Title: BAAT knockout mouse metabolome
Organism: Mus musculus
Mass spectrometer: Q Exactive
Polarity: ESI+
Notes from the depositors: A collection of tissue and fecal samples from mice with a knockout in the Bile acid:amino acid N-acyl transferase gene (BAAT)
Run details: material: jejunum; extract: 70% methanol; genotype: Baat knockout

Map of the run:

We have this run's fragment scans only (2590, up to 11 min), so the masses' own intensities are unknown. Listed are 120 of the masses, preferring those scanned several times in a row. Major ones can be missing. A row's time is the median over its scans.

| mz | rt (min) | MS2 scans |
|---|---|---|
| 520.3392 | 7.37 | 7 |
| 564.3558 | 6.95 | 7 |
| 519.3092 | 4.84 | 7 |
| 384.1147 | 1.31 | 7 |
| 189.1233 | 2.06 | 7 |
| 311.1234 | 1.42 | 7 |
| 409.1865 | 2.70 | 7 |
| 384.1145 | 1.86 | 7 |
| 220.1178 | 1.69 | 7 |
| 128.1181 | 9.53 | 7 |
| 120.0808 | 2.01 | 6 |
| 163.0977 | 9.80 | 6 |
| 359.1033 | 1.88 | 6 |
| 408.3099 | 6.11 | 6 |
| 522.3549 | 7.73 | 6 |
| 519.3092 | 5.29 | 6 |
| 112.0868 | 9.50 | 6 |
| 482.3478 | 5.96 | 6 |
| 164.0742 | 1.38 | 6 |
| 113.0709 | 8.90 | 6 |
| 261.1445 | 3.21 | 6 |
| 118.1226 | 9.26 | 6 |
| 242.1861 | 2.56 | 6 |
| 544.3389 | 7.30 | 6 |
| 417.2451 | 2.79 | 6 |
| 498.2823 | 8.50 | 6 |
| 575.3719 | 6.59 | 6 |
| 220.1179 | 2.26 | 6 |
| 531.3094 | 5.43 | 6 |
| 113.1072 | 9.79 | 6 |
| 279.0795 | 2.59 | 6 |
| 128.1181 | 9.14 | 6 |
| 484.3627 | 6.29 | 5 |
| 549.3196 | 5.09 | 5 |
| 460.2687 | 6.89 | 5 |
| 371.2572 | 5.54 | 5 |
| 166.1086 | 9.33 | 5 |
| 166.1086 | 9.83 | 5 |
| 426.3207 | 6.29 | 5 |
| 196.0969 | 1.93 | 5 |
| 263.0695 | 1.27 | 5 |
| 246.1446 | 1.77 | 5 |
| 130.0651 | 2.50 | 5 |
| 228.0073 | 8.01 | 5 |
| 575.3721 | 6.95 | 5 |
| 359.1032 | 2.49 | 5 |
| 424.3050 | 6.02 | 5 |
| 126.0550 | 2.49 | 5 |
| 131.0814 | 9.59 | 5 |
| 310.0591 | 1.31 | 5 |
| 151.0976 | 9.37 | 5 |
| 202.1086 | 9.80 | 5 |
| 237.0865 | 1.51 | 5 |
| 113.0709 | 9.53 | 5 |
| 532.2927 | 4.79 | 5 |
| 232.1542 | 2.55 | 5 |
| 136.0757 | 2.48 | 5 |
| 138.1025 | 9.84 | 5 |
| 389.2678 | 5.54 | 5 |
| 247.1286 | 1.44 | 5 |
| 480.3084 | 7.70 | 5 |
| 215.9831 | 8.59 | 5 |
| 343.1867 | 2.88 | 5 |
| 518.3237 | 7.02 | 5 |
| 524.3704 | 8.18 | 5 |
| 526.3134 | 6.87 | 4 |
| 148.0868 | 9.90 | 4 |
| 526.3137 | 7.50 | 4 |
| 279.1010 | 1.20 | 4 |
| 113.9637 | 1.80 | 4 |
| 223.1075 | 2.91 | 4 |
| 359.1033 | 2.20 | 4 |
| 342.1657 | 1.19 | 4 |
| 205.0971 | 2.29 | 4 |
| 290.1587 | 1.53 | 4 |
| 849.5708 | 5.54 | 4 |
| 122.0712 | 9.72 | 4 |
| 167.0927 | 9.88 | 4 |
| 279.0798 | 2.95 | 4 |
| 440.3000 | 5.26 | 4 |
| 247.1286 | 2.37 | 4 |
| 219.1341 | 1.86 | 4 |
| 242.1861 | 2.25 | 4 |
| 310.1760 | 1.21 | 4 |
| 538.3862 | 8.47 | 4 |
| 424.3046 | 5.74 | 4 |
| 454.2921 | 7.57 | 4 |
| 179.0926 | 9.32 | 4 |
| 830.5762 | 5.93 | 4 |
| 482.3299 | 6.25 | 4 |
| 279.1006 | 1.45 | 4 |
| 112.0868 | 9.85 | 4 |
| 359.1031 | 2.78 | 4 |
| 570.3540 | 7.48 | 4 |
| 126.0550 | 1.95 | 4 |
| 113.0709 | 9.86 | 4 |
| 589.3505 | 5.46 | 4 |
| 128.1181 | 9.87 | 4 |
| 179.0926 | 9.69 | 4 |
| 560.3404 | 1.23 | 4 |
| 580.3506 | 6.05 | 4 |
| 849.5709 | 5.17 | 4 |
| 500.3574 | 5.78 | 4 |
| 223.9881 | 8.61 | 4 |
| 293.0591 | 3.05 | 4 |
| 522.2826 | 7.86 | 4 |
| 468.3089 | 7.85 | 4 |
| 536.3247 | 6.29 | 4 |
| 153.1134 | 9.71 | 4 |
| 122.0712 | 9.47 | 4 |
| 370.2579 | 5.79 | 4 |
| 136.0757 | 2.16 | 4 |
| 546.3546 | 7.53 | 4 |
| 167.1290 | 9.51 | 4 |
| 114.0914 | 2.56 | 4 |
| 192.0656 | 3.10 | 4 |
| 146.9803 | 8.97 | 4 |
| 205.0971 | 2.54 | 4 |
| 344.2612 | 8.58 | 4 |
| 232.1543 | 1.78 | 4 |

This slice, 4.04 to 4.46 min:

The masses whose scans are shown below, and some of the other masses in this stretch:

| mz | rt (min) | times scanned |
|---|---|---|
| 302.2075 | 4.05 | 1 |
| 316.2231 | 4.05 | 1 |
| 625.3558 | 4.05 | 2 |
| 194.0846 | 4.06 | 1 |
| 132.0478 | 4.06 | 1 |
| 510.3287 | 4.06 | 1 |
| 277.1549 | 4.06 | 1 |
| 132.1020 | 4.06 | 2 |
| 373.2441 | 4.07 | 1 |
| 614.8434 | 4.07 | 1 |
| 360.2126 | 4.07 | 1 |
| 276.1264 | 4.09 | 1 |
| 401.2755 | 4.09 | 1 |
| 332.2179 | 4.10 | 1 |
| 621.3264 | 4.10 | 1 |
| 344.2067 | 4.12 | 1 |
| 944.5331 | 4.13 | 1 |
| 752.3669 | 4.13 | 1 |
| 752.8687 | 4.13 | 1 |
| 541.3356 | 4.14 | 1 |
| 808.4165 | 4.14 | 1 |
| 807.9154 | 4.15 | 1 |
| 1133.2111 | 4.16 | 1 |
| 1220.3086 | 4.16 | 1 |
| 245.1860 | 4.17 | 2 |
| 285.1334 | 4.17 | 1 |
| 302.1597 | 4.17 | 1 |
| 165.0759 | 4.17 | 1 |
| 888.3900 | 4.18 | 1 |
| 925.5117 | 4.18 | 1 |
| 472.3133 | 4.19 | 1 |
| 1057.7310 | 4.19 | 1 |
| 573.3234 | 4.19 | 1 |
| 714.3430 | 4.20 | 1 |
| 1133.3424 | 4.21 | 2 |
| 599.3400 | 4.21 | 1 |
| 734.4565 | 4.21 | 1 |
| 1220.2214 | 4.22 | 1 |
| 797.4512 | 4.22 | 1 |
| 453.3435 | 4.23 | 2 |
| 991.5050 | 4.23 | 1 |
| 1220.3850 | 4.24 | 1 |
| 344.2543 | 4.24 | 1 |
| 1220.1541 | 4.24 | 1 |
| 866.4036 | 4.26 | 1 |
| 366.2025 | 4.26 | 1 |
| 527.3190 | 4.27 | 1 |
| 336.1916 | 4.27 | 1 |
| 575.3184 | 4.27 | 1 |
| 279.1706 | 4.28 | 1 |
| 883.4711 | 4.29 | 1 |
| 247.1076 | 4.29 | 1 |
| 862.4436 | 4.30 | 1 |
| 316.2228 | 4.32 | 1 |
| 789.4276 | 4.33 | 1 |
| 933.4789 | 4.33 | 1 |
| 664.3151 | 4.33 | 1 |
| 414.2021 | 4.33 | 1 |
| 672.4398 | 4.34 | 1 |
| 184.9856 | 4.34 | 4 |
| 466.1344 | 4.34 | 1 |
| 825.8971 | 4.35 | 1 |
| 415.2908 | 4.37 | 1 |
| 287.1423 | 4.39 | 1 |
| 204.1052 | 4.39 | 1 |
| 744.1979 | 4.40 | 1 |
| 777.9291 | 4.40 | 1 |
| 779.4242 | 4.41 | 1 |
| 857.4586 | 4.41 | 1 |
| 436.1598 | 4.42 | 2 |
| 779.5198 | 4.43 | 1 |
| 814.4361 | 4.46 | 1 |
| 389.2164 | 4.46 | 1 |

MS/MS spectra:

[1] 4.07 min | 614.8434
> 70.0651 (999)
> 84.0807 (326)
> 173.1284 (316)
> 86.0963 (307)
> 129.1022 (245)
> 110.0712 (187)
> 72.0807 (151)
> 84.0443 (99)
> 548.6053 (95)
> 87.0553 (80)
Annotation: Fragments with one fitting formula: 173.1284 C8H17N2O2+, 129.1022 C6H13N2O+, 110.0712 C5H8N3+, 87.0553 C3H7N2O+, 86.0963 C5H12N+, 84.0807 C5H10N+, 84.0443 C4H6NO+, 72.0807 C4H10N+, 70.0651 C4H8N+. Commonly read as 110.0712 (histidine immonium), 86.0963 (leucine or isoleucine immonium), 84.0807 (lysine or pipecolate immonium), though other structures fit. No confident formula. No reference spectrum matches.

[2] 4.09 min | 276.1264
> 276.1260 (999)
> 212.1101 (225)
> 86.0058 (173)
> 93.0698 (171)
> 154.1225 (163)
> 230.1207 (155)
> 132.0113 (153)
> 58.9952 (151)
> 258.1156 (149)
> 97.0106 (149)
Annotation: Tentatively 2-(7-carboxyheptyl)-1,3-thiazolidine-4-carboxylic acid, O=C(O)CCCCCCCC1NC(C(=O)O)CS1 (C12H21NO4S, [M+H]+). Confidence 0.68.
Possible structures for C12H21NO4S [M+H]+ (probability): 2-(7-carboxyheptyl)-1,3-thiazolidine-4-carboxylic acid, O=C(O)CCCCCCCC1NC(C(=O)O)CS1 0.68 | other 0.32
Peak assignments: m/z 58.9952 C2H3S+ | m/z 86.0058 C3H4NS+ | m/z 93.0698 C7H9+ | m/z 97.0106 C5H5S+ | m/z 132.0113 C4H6NO2S+ | m/z 154.1225 C9H16NO+ | m/z 212.1101 C11H18NOS+ (CH2O2 + H2O lost) | m/z 230.1207 C11H20NO2S+ (CH2O2 lost) | m/z 258.1156 C12H20NO3S+ (H2O lost) | m/z 276.1260 precursor

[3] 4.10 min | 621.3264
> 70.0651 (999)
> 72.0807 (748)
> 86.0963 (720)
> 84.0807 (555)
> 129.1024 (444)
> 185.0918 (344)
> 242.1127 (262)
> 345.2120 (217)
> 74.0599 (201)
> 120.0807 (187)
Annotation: C26H49N6O9S+; most likely C26H48N6O9S as [M+H]+. No structure assigned. A better scan would help confirm this. Confidence 0.88.
Peak assignments: m/z 70.0651 C4H8N+ | m/z 72.0807 C4H10N+ | m/z 74.0599 C3H8NO+ | m/z 84.0807 C5H10N+ | m/z 86.0963 C5H12N+ | m/z 120.0807 C8H10N+ | m/z 129.1024 C6H13N2O+ | m/z 185.0918 C8H13N2O3+ | m/z 242.1127 C10H16N3O4+ | m/z 345.2120 C15H29N4O5+

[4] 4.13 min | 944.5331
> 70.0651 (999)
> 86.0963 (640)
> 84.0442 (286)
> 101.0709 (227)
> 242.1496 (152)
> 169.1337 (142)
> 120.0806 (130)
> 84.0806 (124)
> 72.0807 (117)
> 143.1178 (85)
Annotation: Tentative composition C43H70N13O11+. Confidence 0.69.
Peak assignments: m/z 70.0651 C4H8N+ | m/z 72.0807 C4H10N+ | m/z 84.0442 C4H6NO+ | m/z 84.0806 C5H10N+ | m/z 86.0963 C5H12N+ | m/z 101.0709 C4H9N2O+ | m/z 120.0806 C8H10N+ | m/z 143.1178 C7H15N2O+ | m/z 169.1337 C9H17N2O+ | m/z 242.1496 C11H20N3O3+

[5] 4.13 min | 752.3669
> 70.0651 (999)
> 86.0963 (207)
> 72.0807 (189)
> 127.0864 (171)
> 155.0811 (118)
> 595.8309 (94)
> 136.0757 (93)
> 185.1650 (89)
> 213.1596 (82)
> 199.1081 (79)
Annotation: Fragments with one fitting formula: 136.0757 C8H10NO+, 127.0864 C6H11N2O+, 86.0963 C5H12N+, 72.0807 C4H10N+, 70.0651 C4H8N+. Commonly read as 86.0963 (leucine or isoleucine immonium), 70.0651 (proline immonium), though other structures fit. No confident formula. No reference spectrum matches.

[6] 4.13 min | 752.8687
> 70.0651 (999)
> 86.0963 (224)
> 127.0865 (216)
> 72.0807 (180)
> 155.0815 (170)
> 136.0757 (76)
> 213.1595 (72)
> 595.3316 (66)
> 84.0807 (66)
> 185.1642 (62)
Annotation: Fragments with one fitting formula: 155.0815 C7H11N2O2+, 136.0757 C8H10NO+, 127.0865 C6H11N2O+, 86.0963 C5H12N+, 84.0807 C5H10N+, 72.0807 C4H10N+, 70.0651 C4H8N+. Commonly read as 86.0963 (leucine or isoleucine immonium), 70.0651 (proline immonium), though other structures fit. No confident formula. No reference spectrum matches.

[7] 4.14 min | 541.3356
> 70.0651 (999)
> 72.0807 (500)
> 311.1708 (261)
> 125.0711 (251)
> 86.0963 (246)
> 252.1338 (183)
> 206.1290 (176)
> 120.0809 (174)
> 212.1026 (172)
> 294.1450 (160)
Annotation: C25H45N6O7+; most likely C25H44N6O7 as [M+H]+. No structure assigned. Confidence 0.80.
Possible structures for C25H44N6O7 [M+H]+ (probability): CC(C)CC(NC(=O)C(NC(=O)C1CCCN1C(=O)C(N)CC(N)=O)C(C)C)C(=O)NC(C(=O)O)C(C)C (in silico) 0.12 | other 0.88
Peak assignments: m/z 70.0651 C4H8N+ | m/z 72.0807 C4H10N+ | m/z 86.0963 C5H12N+ | m/z 120.0809 C8H10N+ | m/z 125.0711 C6H9N2O+ | m/z 206.1290 C11H16N3O+ | m/z 212.1026 C9H14N3O3+ | m/z 252.1338 C12H18N3O3+ | m/z 294.1450 C14H20N3O4+ | m/z 311.1708 C14H23N4O4+

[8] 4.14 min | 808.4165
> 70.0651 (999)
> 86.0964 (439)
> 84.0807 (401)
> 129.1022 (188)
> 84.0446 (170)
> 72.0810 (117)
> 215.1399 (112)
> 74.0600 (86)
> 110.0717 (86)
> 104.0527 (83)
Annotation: Fragments with one fitting formula: 129.1022 C6H13N2O+, 86.0964 C5H12N+, 84.0807 C5H10N+, 84.0446 C4H6NO+, 74.0600 C3H8NO+, 72.0810 C4H10N+, 70.0651 C4H8N+. Commonly read as 86.0964 (leucine or isoleucine immonium), 84.0807 (lysine or pipecolate immonium), 84.0446 (glutamate or glutamine fragment), though other structures fit. No confident formula. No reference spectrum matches.

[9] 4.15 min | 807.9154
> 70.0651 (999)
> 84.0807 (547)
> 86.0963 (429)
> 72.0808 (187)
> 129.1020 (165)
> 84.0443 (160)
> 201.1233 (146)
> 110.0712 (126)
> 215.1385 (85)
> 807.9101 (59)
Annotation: Fragments with one fitting formula: 129.1020 C6H13N2O+, 110.0712 C5H8N3+, 86.0963 C5H12N+, 84.0807 C5H10N+, 84.0443 C4H6NO+, 72.0808 C4H10N+, 70.0651 C4H8N+. Commonly read as 86.0963 (leucine or isoleucine immonium), 84.0807 (lysine or pipecolate immonium), 84.0443 (glutamate or glutamine fragment), though other structures fit. No confident formula. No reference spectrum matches.

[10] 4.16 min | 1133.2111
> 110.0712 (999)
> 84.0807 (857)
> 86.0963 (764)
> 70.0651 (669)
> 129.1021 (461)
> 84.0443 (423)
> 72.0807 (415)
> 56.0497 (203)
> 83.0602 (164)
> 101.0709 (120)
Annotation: Fragments with one fitting formula: 129.1021 C6H13N2O+, 110.0712 C5H8N3+, 101.0709 C4H9N2O+, 86.0963 C5H12N+, 84.0807 C5H10N+, 84.0443 C4H6NO+, 83.0602 C4H7N2+, 72.0807 C4H10N+, 70.0651 C4H8N+, 56.0497 C3H6N+. Commonly read as 110.0712 (histidine immonium), 86.0963 (leucine or isoleucine immonium), 84.0807 (lysine or pipecolate immonium), though other structures fit. No confident formula. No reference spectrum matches.

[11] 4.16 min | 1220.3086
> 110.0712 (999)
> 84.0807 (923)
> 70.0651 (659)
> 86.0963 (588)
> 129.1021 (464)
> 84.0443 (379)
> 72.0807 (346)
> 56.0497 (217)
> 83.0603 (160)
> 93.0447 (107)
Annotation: Fragments with one fitting formula: 129.1021 C6H13N2O+, 110.0712 C5H8N3+, 93.0447 C5H5N2+, 86.0963 C5H12N+, 84.0807 C5H10N+, 84.0443 C4H6NO+, 83.0603 C4H7N2+, 72.0807 C4H10N+, 70.0651 C4H8N+, 56.0497 C3H6N+. Commonly read as 110.0712 (histidine immonium), 86.0963 (leucine or isoleucine immonium), 84.0807 (lysine or pipecolate immonium), though other structures fit. No confident formula. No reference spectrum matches.

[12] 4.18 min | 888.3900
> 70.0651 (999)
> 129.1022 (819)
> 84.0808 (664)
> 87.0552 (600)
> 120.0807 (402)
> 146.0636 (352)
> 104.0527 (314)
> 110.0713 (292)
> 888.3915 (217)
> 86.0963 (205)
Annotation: C40H58N9O12S+; most likely C40H57N9O12S as [M+H]+. No structure assigned. Confidence 0.85.
Peak assignments: m/z 70.0651 C4H8N+ | m/z 84.0808 C5H10N+ | m/z 86.0963 C5H12N+ | m/z 87.0552 C3H7N2O+ | m/z 104.0527 C4H10NS+ | m/z 110.0713 C5H8N3+ | m/z 120.0807 C8H10N+ | m/z 129.1022 C6H13N2O+ | m/z 146.0636 C6H12NOS+ | m/z 888.3915 precursor

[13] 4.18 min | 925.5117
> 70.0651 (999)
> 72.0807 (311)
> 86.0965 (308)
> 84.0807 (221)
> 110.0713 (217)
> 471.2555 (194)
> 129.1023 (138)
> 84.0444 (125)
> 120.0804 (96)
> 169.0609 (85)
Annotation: Fragments with one fitting formula: 169.0609 C7H9N2O3+, 129.1023 C6H13N2O+, 120.0804 C8H10N+, 110.0713 C5H8N3+, 86.0965 C5H12N+, 84.0807 C5H10N+, 84.0444 C4H6NO+, 72.0807 C4H10N+, 70.0651 C4H8N+. Commonly read as 110.0713 (histidine immonium), 86.0965 (leucine or isoleucine immonium), 84.0807 (lysine or pipecolate immonium), though other structures fit. No confident formula. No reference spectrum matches.

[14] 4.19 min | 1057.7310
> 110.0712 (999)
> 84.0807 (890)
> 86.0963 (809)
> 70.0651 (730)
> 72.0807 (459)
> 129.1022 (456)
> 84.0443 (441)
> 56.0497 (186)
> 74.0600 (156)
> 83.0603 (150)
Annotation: Fragments with one fitting formula: 129.1022 C6H13N2O+, 110.0712 C5H8N3+, 86.0963 C5H12N+, 84.0807 C5H10N+, 84.0443 C4H6NO+, 83.0603 C4H7N2+, 74.0600 C3H8NO+, 72.0807 C4H10N+, 70.0651 C4H8N+, 56.0497 C3H6N+. Commonly read as 110.0712 (histidine immonium), 86.0963 (leucine or isoleucine immonium), 84.0807 (lysine or pipecolate immonium), though other structures fit. No confident formula. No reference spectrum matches.

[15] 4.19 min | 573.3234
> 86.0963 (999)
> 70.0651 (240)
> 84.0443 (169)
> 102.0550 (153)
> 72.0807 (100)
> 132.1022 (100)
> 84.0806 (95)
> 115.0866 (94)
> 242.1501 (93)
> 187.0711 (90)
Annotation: Tentative composition C25H45N6O9+. This ion alone may not settle the call. Confidence 0.72.
Peak assignments: m/z 70.0651 C4H8N+ | m/z 72.0807 C4H10N+ | m/z 84.0443 C4H6NO+ | m/z 84.0806 C5H10N+ | m/z 86.0963 C5H12N+ | m/z 102.0550 C4H8NO2+ | m/z 115.0866 C5H11N2O+ | m/z 132.1022 C6H14NO2+ | m/z 187.0711 C7H11N2O4+ | m/z 242.1501 C11H20N3O3+

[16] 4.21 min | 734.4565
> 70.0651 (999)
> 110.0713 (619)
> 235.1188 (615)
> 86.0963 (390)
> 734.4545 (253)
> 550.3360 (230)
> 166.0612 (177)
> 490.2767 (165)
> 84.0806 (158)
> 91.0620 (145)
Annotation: C35H60N9O8+; most likely C35H59N9O8 as [M+H]+. No structure assigned. A better scan would help confirm this. Confidence 0.76.
Peak assignments: m/z 70.0651 C4H8N+ | m/z 84.0806 C5H10N+ | m/z 86.0963 C5H12N+ | m/z 110.0713 C5H8N3+ | m/z 166.0612 C7H8N3O2+ | m/z 235.1188 C11H15N4O2+ | m/z 490.2767 C23H36N7O5+ | m/z 734.4545 precursor

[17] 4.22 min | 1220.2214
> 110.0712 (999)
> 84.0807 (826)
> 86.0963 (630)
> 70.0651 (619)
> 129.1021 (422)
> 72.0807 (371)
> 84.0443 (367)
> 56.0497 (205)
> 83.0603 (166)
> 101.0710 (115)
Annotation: Fragments with one fitting formula: 129.1021 C6H13N2O+, 110.0712 C5H8N3+, 101.0710 C4H9N2O+, 86.0963 C5H12N+, 84.0807 C5H10N+, 84.0443 C4H6NO+, 83.0603 C4H7N2+, 72.0807 C4H10N+, 70.0651 C4H8N+, 56.0497 C3H6N+. Commonly read as 110.0712 (histidine immonium), 86.0963 (leucine or isoleucine immonium), 84.0807 (lysine or pipecolate immonium), though other structures fit. No confident formula. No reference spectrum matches.

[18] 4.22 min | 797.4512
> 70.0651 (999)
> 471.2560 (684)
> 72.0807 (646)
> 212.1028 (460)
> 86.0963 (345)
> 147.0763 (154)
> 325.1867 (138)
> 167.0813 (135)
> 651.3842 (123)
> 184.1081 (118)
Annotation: C35H61N10O11+; most likely C35H60N10O11 as [M+H]+. No structure assigned. Confidence 0.76. Likely class: Polypeptides.
Peak assignments: m/z 70.0651 C4H8N+ | m/z 72.0807 C4H10N+ | m/z 86.0963 C5H12N+ | m/z 147.0763 C5H11N2O3+ | m/z 167.0813 C8H11N2O2+ | m/z 184.1081 C8H14N3O2+ | m/z 212.1028 C9H14N3O3+

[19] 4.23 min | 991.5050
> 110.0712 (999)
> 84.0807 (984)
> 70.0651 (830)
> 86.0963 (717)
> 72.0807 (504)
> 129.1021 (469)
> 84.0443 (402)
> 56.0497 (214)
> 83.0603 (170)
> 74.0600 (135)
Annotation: Fragments with one fitting formula: 129.1021 C6H13N2O+, 110.0712 C5H8N3+, 86.0963 C5H12N+, 84.0807 C5H10N+, 84.0443 C4H6NO+, 83.0603 C4H7N2+, 74.0600 C3H8NO+, 72.0807 C4H10N+, 70.0651 C4H8N+, 56.0497 C3H6N+. Commonly read as 110.0712 (histidine immonium), 86.0963 (leucine or isoleucine immonium), 84.0807 (lysine or pipecolate immonium), though other structures fit. No confident formula. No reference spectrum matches.

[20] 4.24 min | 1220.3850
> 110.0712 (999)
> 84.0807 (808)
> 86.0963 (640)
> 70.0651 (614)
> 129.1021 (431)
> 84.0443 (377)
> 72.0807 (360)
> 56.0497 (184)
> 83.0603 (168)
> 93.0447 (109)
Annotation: Fragments with one fitting formula: 129.1021 C6H13N2O+, 110.0712 C5H8N3+, 93.0447 C5H5N2+, 86.0963 C5H12N+, 84.0807 C5H10N+, 84.0443 C4H6NO+, 83.0603 C4H7N2+, 72.0807 C4H10N+, 70.0651 C4H8N+, 56.0497 C3H6N+. Commonly read as 110.0712 (histidine immonium), 86.0963 (leucine or isoleucine immonium), 84.0807 (lysine or pipecolate immonium), though other structures fit. No confident formula. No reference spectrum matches.

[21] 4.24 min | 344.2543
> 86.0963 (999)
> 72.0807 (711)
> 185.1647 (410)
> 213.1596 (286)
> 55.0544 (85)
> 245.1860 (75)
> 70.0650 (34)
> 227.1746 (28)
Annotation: C17H34N3O4+; most likely C17H33N3O4 as [M+H]+. No structure assigned. Confidence 0.99.
Possible structures for C17H33N3O4 [M+H]+ (probability): Val-Ile-Ile, CCC(C)C(NC(=O)C(NC(=O)C(N)C(C)C)C(C)CC)C(=O)O 0.06 | Val-Ile-Leu, CCC(C)C(NC(=O)C(N)C(C)C)C(=O)NC(CC(C)C)C(=O)O 0.04 | Val-Leu-Ile, CCC(C)C(NC(=O)C(CC(C)C)NC(=O)C(N)C(C)C)C(=O)O 0.03 | other 0.87
Peak assignments: m/z 55.0544 C4H7+ | m/z 72.0807 C4H10N+ | m/z 86.0963 C5H12N+ | m/z 185.1647 C10H21N2O+ | m/z 213.1596 C11H21N2O2+ | m/z 245.1860 C12H25N2O3+ (C5H9NO lost)

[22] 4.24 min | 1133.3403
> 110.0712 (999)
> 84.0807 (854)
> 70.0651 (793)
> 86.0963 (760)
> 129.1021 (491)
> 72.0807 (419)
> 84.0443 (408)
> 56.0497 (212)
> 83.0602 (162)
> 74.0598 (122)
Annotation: Fragments with one fitting formula: 129.1021 C6H13N2O+, 110.0712 C5H8N3+, 86.0963 C5H12N+, 84.0807 C5H10N+, 84.0443 C4H6NO+, 83.0602 C4H7N2+, 74.0598 C3H8NO+, 72.0807 C4H10N+, 70.0651 C4H8N+, 56.0497 C3H6N+. Commonly read as 110.0712 (histidine immonium), 86.0963 (leucine or isoleucine immonium), 84.0807 (lysine or pipecolate immonium), though other structures fit. No confident formula. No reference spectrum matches.

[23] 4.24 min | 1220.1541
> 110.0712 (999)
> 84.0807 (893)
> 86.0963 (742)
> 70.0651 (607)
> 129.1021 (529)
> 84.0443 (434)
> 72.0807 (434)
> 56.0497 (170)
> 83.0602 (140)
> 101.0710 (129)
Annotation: Fragments with one fitting formula: 129.1021 C6H13N2O+, 110.0712 C5H8N3+, 101.0710 C4H9N2O+, 86.0963 C5H12N+, 84.0807 C5H10N+, 84.0443 C4H6NO+, 83.0602 C4H7N2+, 72.0807 C4H10N+, 70.0651 C4H8N+, 56.0497 C3H6N+. Commonly read as 110.0712 (histidine immonium), 86.0963 (leucine or isoleucine immonium), 84.0807 (lysine or pipecolate immonium), though other structures fit. No confident formula. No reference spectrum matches.

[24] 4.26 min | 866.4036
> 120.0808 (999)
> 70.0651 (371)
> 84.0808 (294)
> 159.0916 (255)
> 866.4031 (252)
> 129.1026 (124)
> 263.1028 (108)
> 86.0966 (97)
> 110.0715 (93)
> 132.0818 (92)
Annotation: C41H56N9O12+; most likely C41H55N9O12 as [M+H]+. No structure assigned. Confidence 0.90.
Possible structures for C41H55N9O12 [M+H]+ (probability): CC(=O)NC(C)C(=O)NC(Cc1ccccc1)C(=O)NC(CC(=O)O)C(=O)NCC(=O)NC(C(=O)NC(Cc1c[nH]c2ccccc12)C(=O)NC(CCCCN)C(=O)O)C(C)O (in silico) 0.12 | other 0.88
Peak assignments: m/z 70.0651 C4H8N+ | m/z 84.0808 C5H10N+ | m/z 86.0966 C5H12N+ | m/z 110.0715 C5H8N3+ | m/z 120.0808 C8H10N+ | m/z 129.1026 C6H13N2O+ | m/z 159.0916 C10H11N2+ | m/z 866.4031 precursor

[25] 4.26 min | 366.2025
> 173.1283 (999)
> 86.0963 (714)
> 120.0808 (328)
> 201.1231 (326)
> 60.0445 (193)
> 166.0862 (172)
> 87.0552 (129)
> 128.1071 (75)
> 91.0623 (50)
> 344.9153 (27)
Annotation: [M+H]+ of C18H27N3O5; a weak lead is Ser-Leu-Phe, CC(C)CC(NC(=O)C(N)CO)C(=O)NC(Cc1ccccc1)C(=O)O or something close to it. Confidence 0.53.
Possible structures for C18H27N3O5 [M+H]+ (probability): Ser-Leu-Phe, CC(C)CC(NC(=O)C(N)CO)C(=O)NC(Cc1ccccc1)C(=O)O 0.26 | Ser-Ile-Phe, CCC(C)C(NC(=O)C(N)CO)C(=O)NC(Cc1ccccc1)C(=O)O 0.07 | other 0.67
Peak assignments: m/z 60.0445 C2H6NO+ | m/z 86.0963 C5H12N+ | m/z 87.0552 C3H7N2O+ | m/z 120.0808 C8H10N+ | m/z 128.1071 C7H14NO+ | m/z 166.0862 C9H12NO2+ | m/z 173.1283 C8H17N2O2+ | m/z 201.1231 C9H17N2O3+

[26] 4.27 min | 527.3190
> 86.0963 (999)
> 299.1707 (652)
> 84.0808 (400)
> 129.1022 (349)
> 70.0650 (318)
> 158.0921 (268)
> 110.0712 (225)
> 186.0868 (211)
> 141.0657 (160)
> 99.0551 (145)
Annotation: C24H43N6O7+; most likely C24H42N6O7 as [M+H]+. No structure assigned. Confidence 0.75. Likely class: Polypeptides.
Peak assignments: m/z 70.0650 C4H8N+ | m/z 84.0808 C5H10N+ | m/z 86.0963 C5H12N+ | m/z 99.0551 C4H7N2O+ | m/z 110.0712 C5H8N3+ | m/z 129.1022 C6H13N2O+ | m/z 141.0657 C6H9N2O2+ | m/z 158.0921 C6H12N3O2+ | m/z 186.0868 C7H12N3O3+ | m/z 299.1707 C13H23N4O4+

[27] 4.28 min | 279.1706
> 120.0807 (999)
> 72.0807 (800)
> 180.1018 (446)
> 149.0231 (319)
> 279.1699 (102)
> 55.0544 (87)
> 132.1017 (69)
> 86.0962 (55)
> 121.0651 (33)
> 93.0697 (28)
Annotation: C15H23N2O3+; most likely C15H22N2O3 as [M+H]+. No structure assigned. Confidence 0.86.
Peak assignments: m/z 55.0544 C4H7+ | m/z 72.0807 C4H10N+ | m/z 86.0962 C5H12N+ | m/z 120.0807 C8H10N+ | m/z 132.1017 C6H14NO2+ | m/z 149.0231 C8H5O3+ | m/z 180.1018 C10H14NO2+ (C5H9NO lost) | m/z 279.1699 precursor

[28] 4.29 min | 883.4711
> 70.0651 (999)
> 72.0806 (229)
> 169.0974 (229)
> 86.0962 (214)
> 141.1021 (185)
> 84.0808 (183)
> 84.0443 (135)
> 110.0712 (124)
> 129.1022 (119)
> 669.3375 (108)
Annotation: C38H68N8NaO14+; most likely C19H34N4O7 as [2M+Na]+. No structure assigned. This ion alone may not settle the call. Confidence 0.74.
Peak assignments: m/z 70.0651 C4H8N+ | m/z 72.0806 C4H10N+ | m/z 84.0443 C4H6NO+ | m/z 84.0808 C5H10N+ | m/z 86.0962 C5H12N+ | m/z 110.0712 C5H8N3+ | m/z 129.1022 C6H13N2O+ | m/z 141.1021 C7H13N2O+ | m/z 169.0974 C8H13N2O2+

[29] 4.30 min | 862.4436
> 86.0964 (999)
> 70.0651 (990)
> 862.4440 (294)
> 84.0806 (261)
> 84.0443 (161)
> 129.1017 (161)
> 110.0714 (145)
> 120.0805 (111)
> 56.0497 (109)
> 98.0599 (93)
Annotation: Fragments with one fitting formula: 120.0805 C8H10N+, 110.0714 C5H8N3+, 98.0599 C5H8NO+, 86.0964 C5H12N+, 84.0806 C5H10N+, 84.0443 C4H6NO+, 70.0651 C4H8N+, 56.0497 C3H6N+. Commonly read as 86.0964 (leucine or isoleucine immonium), 84.0806 (lysine or pipecolate immonium), 84.0443 (glutamate or glutamine fragment), though other structures fit. No confident formula. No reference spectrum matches.

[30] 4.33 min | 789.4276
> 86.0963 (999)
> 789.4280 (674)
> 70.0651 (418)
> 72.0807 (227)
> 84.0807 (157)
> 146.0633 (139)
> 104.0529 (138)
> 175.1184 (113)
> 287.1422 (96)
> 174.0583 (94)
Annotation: Tentative composition C33H61N10O10S+. Confidence 0.71.
Peak assignments: m/z 70.0651 C4H8N+ | m/z 72.0807 C4H10N+ | m/z 84.0807 C5H10N+ | m/z 86.0963 C5H12N+ | m/z 104.0529 C4H10NS+ | m/z 146.0633 C6H12NOS+ | m/z 174.0583 C7H12NO2S+ | m/z 175.1184 C6H15N4O2+ | m/z 789.4280 precursor

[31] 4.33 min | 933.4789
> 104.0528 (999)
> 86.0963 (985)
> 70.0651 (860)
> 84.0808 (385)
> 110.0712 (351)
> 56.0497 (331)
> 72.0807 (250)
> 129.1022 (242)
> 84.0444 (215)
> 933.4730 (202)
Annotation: Tentative composition C46H65N10O11+. This ion alone may not settle the call. Confidence 0.72.
Peak assignments: m/z 56.0497 C3H6N+ | m/z 70.0651 C4H8N+ | m/z 72.0807 C4H10N+ | m/z 84.0444 C4H6NO+ | m/z 84.0808 C5H10N+ | m/z 86.0963 C5H12N+ | m/z 110.0712 C5H8N3+ | m/z 129.1022 C6H13N2O+ | m/z 933.4730 precursor

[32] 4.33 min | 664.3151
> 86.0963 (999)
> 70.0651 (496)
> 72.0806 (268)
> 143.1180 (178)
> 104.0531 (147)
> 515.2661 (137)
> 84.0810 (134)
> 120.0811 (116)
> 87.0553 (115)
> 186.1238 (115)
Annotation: C27H50N7O8S2+; most likely C27H49N7O8S2 as [M+H]+. No structure assigned. Confidence 0.88.
Possible structures for C27H49N7O8S2 [M+H]+ (probability): CCC(C)C(NC(=O)CNC(=O)C(N)CCSC)C(=O)NC(CC(N)=O)C(=O)NC(C(=O)NC(CCSC)C(=O)O)C(C)C (in silico) 0.12 | other 0.88
Peak assignments: m/z 70.0651 C4H8N+ | m/z 72.0806 C4H10N+ | m/z 84.0810 C5H10N+ | m/z 86.0963 C5H12N+ | m/z 87.0553 C3H7N2O+ | m/z 104.0531 C4H10NS+ | m/z 120.0811 C8H10N+ | m/z 143.1180 C7H15N2O+ | m/z 186.1238 C8H16N3O2+

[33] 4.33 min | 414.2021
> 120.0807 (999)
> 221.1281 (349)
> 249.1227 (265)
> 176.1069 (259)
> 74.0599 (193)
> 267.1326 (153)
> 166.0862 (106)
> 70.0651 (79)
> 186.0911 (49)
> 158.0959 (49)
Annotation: [M+H]+ of C22H27N3O5; probably Phe-Thr-Phe, CC(O)C(NC(=O)C(N)Cc1ccccc1)C(=O)NC(Cc1ccccc1)C(=O)O or a near isomer. Confidence 0.73.
Peak assignments: m/z 70.0651 C4H8N+ | m/z 74.0599 C3H8NO+ | m/z 120.0807 C8H10N+ | m/z 158.0959 C11H12N+ | m/z 166.0862 C9H12NO2+ | m/z 176.1069 C11H14NO+ | m/z 186.0911 C12H12NO+ | m/z 221.1281 C12H17N2O2+ | m/z 249.1227 C13H17N2O3+ | m/z 267.1326 C13H19N2O4+

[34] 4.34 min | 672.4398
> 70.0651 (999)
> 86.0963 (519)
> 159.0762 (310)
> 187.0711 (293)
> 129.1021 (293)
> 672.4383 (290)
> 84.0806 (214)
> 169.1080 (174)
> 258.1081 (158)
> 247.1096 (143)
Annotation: C30H58N9O8+; most likely C30H57N9O8 as [M+H]+. No structure assigned. A better scan would help confirm this. Confidence 0.77.
Peak assignments: m/z 70.0651 C4H8N+ | m/z 84.0806 C5H10N+ | m/z 86.0963 C5H12N+ | m/z 129.1021 C6H13N2O+ | m/z 159.0762 C6H11N2O3+ | m/z 169.1080 C7H13N4O+ | m/z 187.0711 C7H11N2O4+ | m/z 258.1081 C10H16N3O5+ | m/z 672.4383 precursor

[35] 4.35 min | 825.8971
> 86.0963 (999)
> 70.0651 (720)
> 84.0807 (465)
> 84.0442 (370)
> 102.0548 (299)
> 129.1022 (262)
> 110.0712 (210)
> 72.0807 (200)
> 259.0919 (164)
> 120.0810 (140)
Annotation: Fragments with one fitting formula: 129.1022 C6H13N2O+, 120.0810 C8H10N+, 110.0712 C5H8N3+, 102.0548 C4H8NO2+, 86.0963 C5H12N+, 84.0807 C5H10N+, 84.0442 C4H6NO+, 72.0807 C4H10N+, 70.0651 C4H8N+. Commonly read as 110.0712 (histidine immonium), 86.0963 (leucine or isoleucine immonium), 84.0807 (lysine or pipecolate immonium), though other structures fit. No confident formula. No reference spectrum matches.

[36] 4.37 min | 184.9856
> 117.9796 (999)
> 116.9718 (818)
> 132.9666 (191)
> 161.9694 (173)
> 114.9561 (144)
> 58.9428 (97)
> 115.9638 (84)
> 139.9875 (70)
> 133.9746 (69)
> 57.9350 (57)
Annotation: Likely inorganic or metal-containing ion. Confidence 0.80.

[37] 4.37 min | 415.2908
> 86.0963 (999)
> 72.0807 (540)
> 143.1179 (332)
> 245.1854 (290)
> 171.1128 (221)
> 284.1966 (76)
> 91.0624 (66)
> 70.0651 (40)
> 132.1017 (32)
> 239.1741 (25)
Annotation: [M+H]+ of C20H38N4O5; a weak lead is CC(C)CC(NC(=O)C(CC(C)C)NC(=O)C(NC(=O)C(C)N)C(C)C)C(=O)O or something close to it. Confidence 0.51.
Peak assignments: m/z 72.0807 C4H10N+ | m/z 86.0963 C5H12N+ | m/z 143.1179 C7H15N2O+ | m/z 171.1128 C8H15N2O2+ | m/z 245.1854 C12H25N2O3+ | m/z 284.1966 C14H26N3O3+

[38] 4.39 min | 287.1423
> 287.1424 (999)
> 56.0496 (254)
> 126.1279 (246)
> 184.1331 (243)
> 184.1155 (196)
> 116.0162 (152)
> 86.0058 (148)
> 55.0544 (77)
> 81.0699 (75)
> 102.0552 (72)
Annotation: Tentative composition C13H23N2O3S+. This ion alone may not settle the call. Confidence 0.76.
Peak assignments: m/z 55.0544 C4H7+ | m/z 56.0496 C3H6N+ | m/z 81.0699 C6H9+ | m/z 86.0058 C3H4NS+ | m/z 102.0552 C4H8NO2+ | m/z 116.0162 C4H6NOS+ | m/z 126.1279 C8H16N+ | m/z 184.1155 C10H18NS+ | m/z 184.1331 C10H18NO2+ | m/z 287.1424 precursor

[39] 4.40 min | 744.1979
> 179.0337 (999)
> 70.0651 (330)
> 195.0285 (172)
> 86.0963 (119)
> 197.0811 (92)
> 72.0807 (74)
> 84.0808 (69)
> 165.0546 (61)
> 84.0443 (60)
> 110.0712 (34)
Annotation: Fragments with one fitting formula: 86.0963 C5H12N+, 84.0808 C5H10N+, 84.0443 C4H6NO+, 72.0807 C4H10N+, 70.0651 C4H8N+. Commonly read as 70.0651 (proline immonium), though other structures fit. No confident formula. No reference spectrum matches.

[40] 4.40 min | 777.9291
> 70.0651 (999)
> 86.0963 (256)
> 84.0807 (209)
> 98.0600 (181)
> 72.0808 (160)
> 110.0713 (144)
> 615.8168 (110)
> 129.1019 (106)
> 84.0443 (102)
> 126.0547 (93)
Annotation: Fragments with one fitting formula: 129.1019 C6H13N2O+, 126.0547 C6H8NO2+, 110.0713 C5H8N3+, 98.0600 C5H8NO+, 86.0963 C5H12N+, 84.0807 C5H10N+, 84.0443 C4H6NO+, 72.0808 C4H10N+, 70.0651 C4H8N+. Commonly read as 86.0963 (leucine or isoleucine immonium), 84.0807 (lysine or pipecolate immonium), 70.0651 (proline immonium), though other structures fit. No confident formula. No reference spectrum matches.

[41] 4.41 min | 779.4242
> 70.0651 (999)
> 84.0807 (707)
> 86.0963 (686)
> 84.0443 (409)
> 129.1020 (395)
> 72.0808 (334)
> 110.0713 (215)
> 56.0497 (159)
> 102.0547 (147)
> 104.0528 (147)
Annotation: Fragments with one fitting formula: 129.1020 C6H13N2O+, 110.0713 C5H8N3+, 102.0547 C4H8NO2+, 86.0963 C5H12N+, 84.0807 C5H10N+, 84.0443 C4H6NO+, 72.0808 C4H10N+, 70.0651 C4H8N+, 56.0497 C3H6N+. Commonly read as 110.0713 (histidine immonium), 86.0963 (leucine or isoleucine immonium), 84.0807 (lysine or pipecolate immonium), though other structures fit. No confident formula. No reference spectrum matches.

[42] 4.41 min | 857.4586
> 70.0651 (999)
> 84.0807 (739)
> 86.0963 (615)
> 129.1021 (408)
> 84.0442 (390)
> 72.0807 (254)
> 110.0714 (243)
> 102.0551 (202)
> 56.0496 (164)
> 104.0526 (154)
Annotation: Fragments with one fitting formula: 129.1021 C6H13N2O+, 110.0714 C5H8N3+, 102.0551 C4H8NO2+, 86.0963 C5H12N+, 84.0807 C5H10N+, 84.0442 C4H6NO+, 72.0807 C4H10N+, 70.0651 C4H8N+, 56.0496 C3H6N+. Commonly read as 110.0714 (histidine immonium), 86.0963 (leucine or isoleucine immonium), 84.0807 (lysine or pipecolate immonium), though other structures fit. No confident formula. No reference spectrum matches.

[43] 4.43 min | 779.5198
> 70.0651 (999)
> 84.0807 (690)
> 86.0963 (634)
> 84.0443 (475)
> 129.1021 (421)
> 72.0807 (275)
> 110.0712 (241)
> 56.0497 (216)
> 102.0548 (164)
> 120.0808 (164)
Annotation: Fragments with one fitting formula: 129.1021 C6H13N2O+, 120.0808 C8H10N+, 110.0712 C5H8N3+, 102.0548 C4H8NO2+, 86.0963 C5H12N+, 84.0807 C5H10N+, 84.0443 C4H6NO+, 72.0807 C4H10N+, 70.0651 C4H8N+, 56.0497 C3H6N+. Commonly read as 120.0808 (phenylalanine immonium), 110.0712 (histidine immonium), 86.0963 (leucine or isoleucine immonium), though other structures fit. No confident formula. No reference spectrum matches.

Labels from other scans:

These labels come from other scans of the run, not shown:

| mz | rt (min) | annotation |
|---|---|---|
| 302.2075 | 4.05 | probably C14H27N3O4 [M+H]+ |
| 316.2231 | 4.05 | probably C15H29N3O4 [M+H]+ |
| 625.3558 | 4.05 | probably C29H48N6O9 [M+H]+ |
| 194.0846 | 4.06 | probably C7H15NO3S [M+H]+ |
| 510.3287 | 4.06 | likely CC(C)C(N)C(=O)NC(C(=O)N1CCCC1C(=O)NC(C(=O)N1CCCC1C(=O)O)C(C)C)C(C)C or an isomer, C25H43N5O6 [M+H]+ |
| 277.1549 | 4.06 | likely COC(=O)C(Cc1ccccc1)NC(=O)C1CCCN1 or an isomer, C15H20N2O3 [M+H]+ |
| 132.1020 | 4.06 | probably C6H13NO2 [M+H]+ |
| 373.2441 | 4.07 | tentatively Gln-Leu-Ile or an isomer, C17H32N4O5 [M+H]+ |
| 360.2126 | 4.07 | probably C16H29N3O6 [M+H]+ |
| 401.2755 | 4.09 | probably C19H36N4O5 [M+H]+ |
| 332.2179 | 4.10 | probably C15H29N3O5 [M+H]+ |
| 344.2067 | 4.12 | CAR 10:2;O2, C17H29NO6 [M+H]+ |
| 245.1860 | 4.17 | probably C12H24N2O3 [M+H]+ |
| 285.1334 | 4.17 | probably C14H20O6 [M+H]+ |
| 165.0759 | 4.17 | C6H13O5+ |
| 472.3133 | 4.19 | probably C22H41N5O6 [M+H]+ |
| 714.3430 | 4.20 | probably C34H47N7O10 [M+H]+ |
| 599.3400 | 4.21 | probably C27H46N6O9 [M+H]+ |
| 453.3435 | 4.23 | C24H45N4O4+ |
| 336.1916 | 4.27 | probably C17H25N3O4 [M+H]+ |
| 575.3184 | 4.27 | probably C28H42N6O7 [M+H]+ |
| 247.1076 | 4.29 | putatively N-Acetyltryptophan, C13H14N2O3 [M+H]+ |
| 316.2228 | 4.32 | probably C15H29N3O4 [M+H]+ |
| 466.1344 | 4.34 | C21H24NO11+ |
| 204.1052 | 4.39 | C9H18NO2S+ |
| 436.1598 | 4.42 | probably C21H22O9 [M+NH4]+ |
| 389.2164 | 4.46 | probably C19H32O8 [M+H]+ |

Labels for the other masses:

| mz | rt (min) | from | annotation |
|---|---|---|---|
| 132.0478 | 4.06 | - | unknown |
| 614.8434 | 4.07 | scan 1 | unknown |
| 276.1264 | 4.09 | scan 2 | tentatively 2-(7-carboxyheptyl)-1,3-thiazolidine-4-carboxylic acid, C12H21NO4S [M+H]+ |
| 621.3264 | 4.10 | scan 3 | probably C26H48N6O9S [M+H]+ |
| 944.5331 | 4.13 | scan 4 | tentatively C43H70N13O11+ |
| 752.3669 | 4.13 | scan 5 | unknown |
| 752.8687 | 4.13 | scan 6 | unknown |
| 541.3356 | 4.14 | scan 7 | probably C25H44N6O7 [M+H]+ |
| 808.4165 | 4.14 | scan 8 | unknown |
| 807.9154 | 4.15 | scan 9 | unknown |
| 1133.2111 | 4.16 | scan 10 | unknown |
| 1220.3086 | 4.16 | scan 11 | unknown |
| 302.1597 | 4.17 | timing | probably [M+NH4]+ of the molecule that gives 285.1334 (C14H20O6) |
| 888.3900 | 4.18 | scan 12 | probably C40H57N9O12S [M+H]+ |
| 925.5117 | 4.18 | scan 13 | unknown |
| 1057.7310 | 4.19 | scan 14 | unknown |
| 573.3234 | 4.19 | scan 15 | tentatively C25H45N6O9+ |
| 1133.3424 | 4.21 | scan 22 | unknown |
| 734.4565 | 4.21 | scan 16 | probably C35H59N9O8 [M+H]+ |
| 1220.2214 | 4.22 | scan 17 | unknown |
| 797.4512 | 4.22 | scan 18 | probably C35H60N10O11 [M+H]+ |
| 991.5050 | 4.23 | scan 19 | unknown |
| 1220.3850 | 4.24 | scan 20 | unknown |
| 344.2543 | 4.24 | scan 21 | probably C17H33N3O4 [M+H]+ |
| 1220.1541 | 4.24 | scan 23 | unknown |
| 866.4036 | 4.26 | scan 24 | probably C41H55N9O12 [M+H]+ |
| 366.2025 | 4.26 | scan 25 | tentatively Ser-Leu-Phe or an isomer, C18H27N3O5 [M+H]+ |
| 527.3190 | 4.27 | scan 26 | probably C24H42N6O7 [M+H]+ |
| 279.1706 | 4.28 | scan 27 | probably C15H22N2O3 [M+H]+ |
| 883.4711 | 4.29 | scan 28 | probably C19H34N4O7 [2M+Na]+ |
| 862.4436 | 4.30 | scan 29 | unknown |
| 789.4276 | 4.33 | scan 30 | tentatively C33H61N10O10S+ |
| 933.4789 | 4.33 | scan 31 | tentatively C46H65N10O11+ |
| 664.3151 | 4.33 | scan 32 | probably C27H49N7O8S2 [M+H]+ |
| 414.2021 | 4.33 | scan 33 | likely Phe-Thr-Phe or an isomer, C22H27N3O5 [M+H]+ |
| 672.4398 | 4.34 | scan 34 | probably C30H57N9O8 [M+H]+ |
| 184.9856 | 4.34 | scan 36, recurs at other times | probably an inorganic or metal-containing ion (perhaps background, or a peak's tail) |
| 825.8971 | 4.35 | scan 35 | unknown |
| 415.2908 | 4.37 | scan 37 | tentatively CC(C)CC(NC(=O)C(CC(C)C)NC(=O)C(NC(=O)C(C)N)C(C)C)C(=O)O or an isomer, C20H38N4O5 [M+H]+ |
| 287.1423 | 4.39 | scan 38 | tentatively C13H23N2O3S+ |
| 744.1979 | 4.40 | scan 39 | unknown |
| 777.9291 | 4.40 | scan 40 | unknown |
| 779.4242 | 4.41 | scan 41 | unknown |
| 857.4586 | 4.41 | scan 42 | unknown |
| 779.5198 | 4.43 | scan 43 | unknown |
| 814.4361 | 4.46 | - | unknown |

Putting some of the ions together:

- At 4.17 min, 2 masses probably come from one molecule, C14H20O6: 285.1334 [M+H]+ and 302.1597 [M+NH4]+.